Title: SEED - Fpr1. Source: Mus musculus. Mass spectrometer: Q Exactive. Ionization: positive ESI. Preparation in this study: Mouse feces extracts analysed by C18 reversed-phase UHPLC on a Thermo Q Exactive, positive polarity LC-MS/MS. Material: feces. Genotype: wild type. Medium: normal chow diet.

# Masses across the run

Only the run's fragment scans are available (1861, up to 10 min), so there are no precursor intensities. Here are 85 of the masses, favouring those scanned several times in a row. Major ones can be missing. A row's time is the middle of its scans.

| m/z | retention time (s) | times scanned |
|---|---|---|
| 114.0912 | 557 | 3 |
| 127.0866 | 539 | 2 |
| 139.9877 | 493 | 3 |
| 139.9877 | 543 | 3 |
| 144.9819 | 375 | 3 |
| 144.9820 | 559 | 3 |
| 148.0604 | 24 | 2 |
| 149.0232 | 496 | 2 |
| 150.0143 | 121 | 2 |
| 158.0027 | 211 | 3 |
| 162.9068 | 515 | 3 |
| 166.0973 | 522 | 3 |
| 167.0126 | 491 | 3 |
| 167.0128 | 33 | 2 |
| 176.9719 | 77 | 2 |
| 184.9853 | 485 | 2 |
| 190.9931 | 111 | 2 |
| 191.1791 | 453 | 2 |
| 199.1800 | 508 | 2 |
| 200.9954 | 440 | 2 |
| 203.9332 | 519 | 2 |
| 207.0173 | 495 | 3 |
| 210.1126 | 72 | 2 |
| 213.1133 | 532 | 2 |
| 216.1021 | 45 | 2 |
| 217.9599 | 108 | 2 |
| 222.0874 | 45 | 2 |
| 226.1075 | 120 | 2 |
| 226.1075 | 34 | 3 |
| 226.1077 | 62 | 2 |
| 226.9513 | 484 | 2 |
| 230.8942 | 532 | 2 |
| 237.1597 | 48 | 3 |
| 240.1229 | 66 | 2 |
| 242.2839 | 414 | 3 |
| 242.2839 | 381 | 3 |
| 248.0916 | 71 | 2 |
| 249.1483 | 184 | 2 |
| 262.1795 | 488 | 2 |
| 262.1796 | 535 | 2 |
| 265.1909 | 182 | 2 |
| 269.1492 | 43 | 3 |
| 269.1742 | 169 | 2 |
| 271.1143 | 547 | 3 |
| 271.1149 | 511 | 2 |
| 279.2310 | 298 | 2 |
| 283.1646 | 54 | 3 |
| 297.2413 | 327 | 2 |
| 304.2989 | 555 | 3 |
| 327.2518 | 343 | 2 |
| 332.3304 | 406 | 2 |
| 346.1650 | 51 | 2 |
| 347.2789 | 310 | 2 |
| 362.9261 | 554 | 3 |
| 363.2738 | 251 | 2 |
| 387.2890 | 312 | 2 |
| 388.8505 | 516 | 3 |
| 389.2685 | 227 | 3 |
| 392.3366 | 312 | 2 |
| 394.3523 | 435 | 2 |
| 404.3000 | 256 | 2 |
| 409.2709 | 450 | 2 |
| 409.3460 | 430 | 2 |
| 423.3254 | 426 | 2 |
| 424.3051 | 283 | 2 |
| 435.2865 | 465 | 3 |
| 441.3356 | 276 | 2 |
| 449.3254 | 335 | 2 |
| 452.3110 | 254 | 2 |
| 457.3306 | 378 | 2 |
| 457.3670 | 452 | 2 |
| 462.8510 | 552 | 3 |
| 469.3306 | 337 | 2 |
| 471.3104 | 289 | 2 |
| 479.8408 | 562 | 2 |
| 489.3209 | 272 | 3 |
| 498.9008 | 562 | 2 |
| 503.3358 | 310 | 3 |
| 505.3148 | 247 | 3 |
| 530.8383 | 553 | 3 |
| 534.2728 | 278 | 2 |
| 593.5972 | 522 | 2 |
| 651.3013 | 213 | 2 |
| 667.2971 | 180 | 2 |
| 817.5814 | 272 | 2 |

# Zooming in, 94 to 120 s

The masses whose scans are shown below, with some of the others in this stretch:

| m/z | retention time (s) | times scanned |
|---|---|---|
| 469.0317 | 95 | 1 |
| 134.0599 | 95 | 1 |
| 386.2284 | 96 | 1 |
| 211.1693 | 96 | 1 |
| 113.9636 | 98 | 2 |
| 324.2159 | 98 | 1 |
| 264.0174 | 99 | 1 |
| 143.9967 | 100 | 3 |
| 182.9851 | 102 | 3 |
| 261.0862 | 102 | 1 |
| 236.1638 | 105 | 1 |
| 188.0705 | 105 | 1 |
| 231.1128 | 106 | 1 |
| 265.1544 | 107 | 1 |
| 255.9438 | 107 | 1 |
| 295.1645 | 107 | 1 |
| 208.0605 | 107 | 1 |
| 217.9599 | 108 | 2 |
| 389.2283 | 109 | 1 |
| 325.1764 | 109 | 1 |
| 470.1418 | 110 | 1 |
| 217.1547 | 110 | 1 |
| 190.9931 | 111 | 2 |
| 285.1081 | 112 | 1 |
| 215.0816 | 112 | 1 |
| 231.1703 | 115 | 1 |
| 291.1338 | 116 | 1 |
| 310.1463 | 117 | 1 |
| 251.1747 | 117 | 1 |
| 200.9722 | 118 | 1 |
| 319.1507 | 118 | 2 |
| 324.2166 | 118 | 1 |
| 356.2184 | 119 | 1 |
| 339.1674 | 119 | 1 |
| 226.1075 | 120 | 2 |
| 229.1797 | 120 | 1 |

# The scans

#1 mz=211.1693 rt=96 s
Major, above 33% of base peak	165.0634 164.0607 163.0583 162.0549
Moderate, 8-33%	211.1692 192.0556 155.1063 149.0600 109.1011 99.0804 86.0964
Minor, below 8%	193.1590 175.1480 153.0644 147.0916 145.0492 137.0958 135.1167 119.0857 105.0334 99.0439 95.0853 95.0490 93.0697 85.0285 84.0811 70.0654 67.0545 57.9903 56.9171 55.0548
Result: Likely formula C13H22O2 ([M+H]+, ion C13H23O2+). Much of the strong signal is not assigned to this ion.

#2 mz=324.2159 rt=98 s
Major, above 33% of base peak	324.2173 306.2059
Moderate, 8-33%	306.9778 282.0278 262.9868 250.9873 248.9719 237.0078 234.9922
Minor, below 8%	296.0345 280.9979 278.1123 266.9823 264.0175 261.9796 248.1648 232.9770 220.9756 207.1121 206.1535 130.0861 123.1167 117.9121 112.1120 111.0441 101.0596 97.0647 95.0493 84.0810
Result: Ion formula probably C18H30NO4+. This scan alone may not settle the call.

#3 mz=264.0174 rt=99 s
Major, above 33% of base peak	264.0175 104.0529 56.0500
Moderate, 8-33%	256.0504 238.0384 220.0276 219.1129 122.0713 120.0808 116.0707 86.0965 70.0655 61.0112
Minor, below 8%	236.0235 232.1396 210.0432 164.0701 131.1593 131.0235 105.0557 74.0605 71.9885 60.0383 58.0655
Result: Precursor loses CO2 to 220.0276. Fragments with one fitting formula: 70.0655 C4H8N+, 56.0500 C3H6N+. Tentative formulas, best first: C8H10NO7S+ 0.42. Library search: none.

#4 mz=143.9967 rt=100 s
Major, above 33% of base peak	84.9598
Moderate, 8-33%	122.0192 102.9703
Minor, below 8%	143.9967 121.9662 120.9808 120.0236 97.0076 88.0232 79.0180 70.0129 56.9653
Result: Likely inorganic or metal-containing ion. Estimated probability 0.80.

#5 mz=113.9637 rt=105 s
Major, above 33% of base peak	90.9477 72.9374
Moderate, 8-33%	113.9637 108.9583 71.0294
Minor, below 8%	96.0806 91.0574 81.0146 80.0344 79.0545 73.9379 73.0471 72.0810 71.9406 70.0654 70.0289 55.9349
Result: Reads as iron adduct ion (FeC2H4NO+). Estimated probability 0.97.

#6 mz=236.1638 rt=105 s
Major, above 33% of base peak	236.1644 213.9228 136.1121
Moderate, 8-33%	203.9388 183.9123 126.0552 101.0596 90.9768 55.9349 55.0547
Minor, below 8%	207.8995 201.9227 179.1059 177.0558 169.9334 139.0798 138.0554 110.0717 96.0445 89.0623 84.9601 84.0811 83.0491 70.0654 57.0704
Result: Composition C14H22NO2+; not identified further.

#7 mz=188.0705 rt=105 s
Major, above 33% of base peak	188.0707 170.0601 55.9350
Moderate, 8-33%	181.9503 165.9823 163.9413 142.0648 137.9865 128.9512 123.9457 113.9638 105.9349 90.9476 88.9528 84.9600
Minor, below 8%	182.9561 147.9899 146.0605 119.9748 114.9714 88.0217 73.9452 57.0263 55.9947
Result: Composition C11H10NO2+; not identified further. Possibly formed in the source.

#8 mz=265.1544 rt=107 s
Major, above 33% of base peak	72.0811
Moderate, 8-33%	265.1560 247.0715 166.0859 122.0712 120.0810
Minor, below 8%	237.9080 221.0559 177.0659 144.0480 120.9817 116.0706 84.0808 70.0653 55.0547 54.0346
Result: Likely Valylphenylalanine, CC(C)C(N)C(=O)NC(Cc1ccccc1)C(=O)O or a close isomer (C14H20N2O3, [M+H]+). Estimated probability 0.78. Likely class: Carboxylic acids and derivatives.
Peak assignments:
- 72.0811 C4H10N+
- 84.0808 C5H10N+
- 120.0810 C8H10N+
- 166.0859 C9H12NO2+
- 265.1560 C14H21N2O3+ precursor

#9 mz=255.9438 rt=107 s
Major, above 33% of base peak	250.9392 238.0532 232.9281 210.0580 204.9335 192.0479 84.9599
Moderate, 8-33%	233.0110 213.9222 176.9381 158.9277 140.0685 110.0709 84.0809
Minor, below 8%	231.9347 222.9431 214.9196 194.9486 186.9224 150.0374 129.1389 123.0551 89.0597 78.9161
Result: Likely inorganic or metal-containing ion. Estimated probability 0.80.

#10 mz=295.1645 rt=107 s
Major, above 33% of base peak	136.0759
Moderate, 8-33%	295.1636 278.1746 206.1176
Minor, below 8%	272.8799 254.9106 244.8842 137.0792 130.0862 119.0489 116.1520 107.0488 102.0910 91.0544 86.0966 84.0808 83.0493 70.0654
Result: Likely H-Tyr-Ile-OH, CCC(C)C(NC(=O)C(N)Cc1ccc(O)cc1)C(=O)O or a close isomer (C15H22N2O4, [M+H]+). Estimated probability 0.89. Likely class: Carboxylic acids and derivatives.
Peak assignments:
- 84.0808 C5H10N+
- 86.0966 C5H12N+
- 136.0759 C8H10NO+
- 206.1176 C12H16NO2+
- 295.1636 C15H23N2O4+ precursor
Candidates for C15H22N2O4 [M+H]+, with the chance of each:
- H-Tyr-Ile-OH, CCC(C)C(NC(=O)C(N)Cc1ccc(O)cc1)C(=O)O, p=0.15
- H-Tyr-Leu-OH, CC(C)CC(NC(=O)C(N)Cc1ccc(O)cc1)C(=O)O, p=0.09
- none of these, p=0.76

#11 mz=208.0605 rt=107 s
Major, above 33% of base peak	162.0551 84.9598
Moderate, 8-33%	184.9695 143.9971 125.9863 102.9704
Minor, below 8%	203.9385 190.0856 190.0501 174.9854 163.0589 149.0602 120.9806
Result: Reads as calcium adduct ion (CaC4H14N3O4+). Estimated probability 0.60.

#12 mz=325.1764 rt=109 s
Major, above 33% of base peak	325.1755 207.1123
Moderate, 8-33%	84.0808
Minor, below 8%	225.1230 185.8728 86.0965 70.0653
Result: Ion formula probably C16H25N2O5+. This scan alone may not settle the call. Estimated probability 0.55.
Peak assignments:
- 70.0653 C4H8N+
- 84.0808 C5H10N+
- 86.0965 C5H12N+
- 207.1123 C11H15N2O2+
- 225.1230 C11H17N2O3+
- 325.1755 C16H25N2O5+ precursor

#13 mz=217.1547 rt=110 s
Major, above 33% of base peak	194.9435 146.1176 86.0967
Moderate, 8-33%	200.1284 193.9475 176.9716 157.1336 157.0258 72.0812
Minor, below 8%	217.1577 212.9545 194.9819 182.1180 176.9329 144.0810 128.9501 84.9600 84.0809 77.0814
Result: Likely formula C10H20N2O3 ([M+H]+, ion C10H21N2O3+). Estimated probability 0.94. Likely class: Carboxylic acids and derivatives.
Peak assignments:
- 72.0812 C4H10N+
- 84.0809 C5H10N+
- 86.0967 C5H12N+
- 146.1176 C7H16NO2+
- 157.1336 C8H17N2O+
- 182.1180 C10H16NO2+
- 200.1284 C10H18NO3+

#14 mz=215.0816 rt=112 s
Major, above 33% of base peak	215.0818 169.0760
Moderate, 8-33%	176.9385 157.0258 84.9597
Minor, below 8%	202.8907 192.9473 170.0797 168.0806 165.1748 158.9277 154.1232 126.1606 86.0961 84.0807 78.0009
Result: Ion formula probably C12H11N2O2+. Estimated probability 0.60.
Peak assignments:
- 169.0760 C11H9N2+
- 215.0818 C12H11N2O2+ precursor
Candidates for C12H10N2O2 [M+H]+, with the chance of each:
- 4,9-dihydro-3H-pyrido[3,4-b]indole-3-carboxylic acid, O=C(O)C1Cc2c([nH]c3ccccc23)C=N1, p=0.35
- none of these, p=0.65

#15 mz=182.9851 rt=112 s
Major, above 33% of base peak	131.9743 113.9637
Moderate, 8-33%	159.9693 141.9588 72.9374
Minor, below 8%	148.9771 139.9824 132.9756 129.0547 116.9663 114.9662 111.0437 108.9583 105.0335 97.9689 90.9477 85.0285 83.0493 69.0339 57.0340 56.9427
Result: Likely inorganic or metal-containing ion. Estimated probability 0.80.

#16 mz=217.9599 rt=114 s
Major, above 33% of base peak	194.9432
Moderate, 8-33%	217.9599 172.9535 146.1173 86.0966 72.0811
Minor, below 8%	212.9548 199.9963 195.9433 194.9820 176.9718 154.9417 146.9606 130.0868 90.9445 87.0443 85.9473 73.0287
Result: Likely inorganic or metal-containing ion. Estimated probability 0.80.

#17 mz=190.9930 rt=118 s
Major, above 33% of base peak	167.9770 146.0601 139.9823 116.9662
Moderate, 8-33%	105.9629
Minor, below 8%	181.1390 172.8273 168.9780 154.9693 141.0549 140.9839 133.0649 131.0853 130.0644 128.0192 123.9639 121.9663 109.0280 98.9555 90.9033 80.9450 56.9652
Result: Likely inorganic or metal-containing ion. Estimated probability 0.80.

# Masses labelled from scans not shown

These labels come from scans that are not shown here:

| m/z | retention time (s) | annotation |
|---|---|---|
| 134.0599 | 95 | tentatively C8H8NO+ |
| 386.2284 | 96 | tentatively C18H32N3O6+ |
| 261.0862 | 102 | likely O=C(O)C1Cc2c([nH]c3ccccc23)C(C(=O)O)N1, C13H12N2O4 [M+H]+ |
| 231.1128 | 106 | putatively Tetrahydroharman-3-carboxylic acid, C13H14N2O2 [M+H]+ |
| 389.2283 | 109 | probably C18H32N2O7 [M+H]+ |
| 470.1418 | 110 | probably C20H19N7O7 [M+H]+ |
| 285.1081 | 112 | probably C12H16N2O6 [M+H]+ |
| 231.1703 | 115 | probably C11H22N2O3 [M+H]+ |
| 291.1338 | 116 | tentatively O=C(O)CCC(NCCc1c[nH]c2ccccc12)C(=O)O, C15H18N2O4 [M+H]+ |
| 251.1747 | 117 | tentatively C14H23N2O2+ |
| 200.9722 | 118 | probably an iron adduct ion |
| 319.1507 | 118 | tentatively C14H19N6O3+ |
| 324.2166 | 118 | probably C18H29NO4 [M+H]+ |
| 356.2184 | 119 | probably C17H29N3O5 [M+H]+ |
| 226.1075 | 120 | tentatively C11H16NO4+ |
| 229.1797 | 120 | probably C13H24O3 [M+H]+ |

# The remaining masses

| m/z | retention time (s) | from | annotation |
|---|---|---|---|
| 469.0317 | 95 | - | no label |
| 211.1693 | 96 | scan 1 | probably C13H22O2 [M+H]+ (the spectrum may be mixed) |
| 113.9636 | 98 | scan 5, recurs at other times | probably an iron adduct ion (perhaps background, or a peak's tail) |
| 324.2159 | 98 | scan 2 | tentatively C18H30NO4+ |
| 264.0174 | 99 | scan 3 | no label |
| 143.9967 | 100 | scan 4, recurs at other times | probably an inorganic or metal-containing ion (perhaps background, or a peak's tail) |
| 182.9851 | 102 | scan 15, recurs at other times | probably an inorganic or metal-containing ion (perhaps background, or a peak's tail) |
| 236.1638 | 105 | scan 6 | probably C14H22NO2+ |
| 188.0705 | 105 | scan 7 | probably C11H10NO2+ |
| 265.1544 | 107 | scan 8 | likely Valylphenylalanine or an isomer, C14H20N2O3 [M+H]+ |
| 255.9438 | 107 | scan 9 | probably an inorganic or metal-containing ion |
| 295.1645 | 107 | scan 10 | likely H-Tyr-Ile-OH or an isomer, C15H22N2O4 [M+H]+ |
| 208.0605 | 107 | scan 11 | probably a calcium adduct ion |
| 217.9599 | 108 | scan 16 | probably an inorganic or metal-containing ion |
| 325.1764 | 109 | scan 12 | tentatively C16H25N2O5+ |
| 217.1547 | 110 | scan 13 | probably C10H20N2O3 [M+H]+ |
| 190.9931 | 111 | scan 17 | probably an inorganic or metal-containing ion |
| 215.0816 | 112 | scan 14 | tentatively C12H11N2O2+ |
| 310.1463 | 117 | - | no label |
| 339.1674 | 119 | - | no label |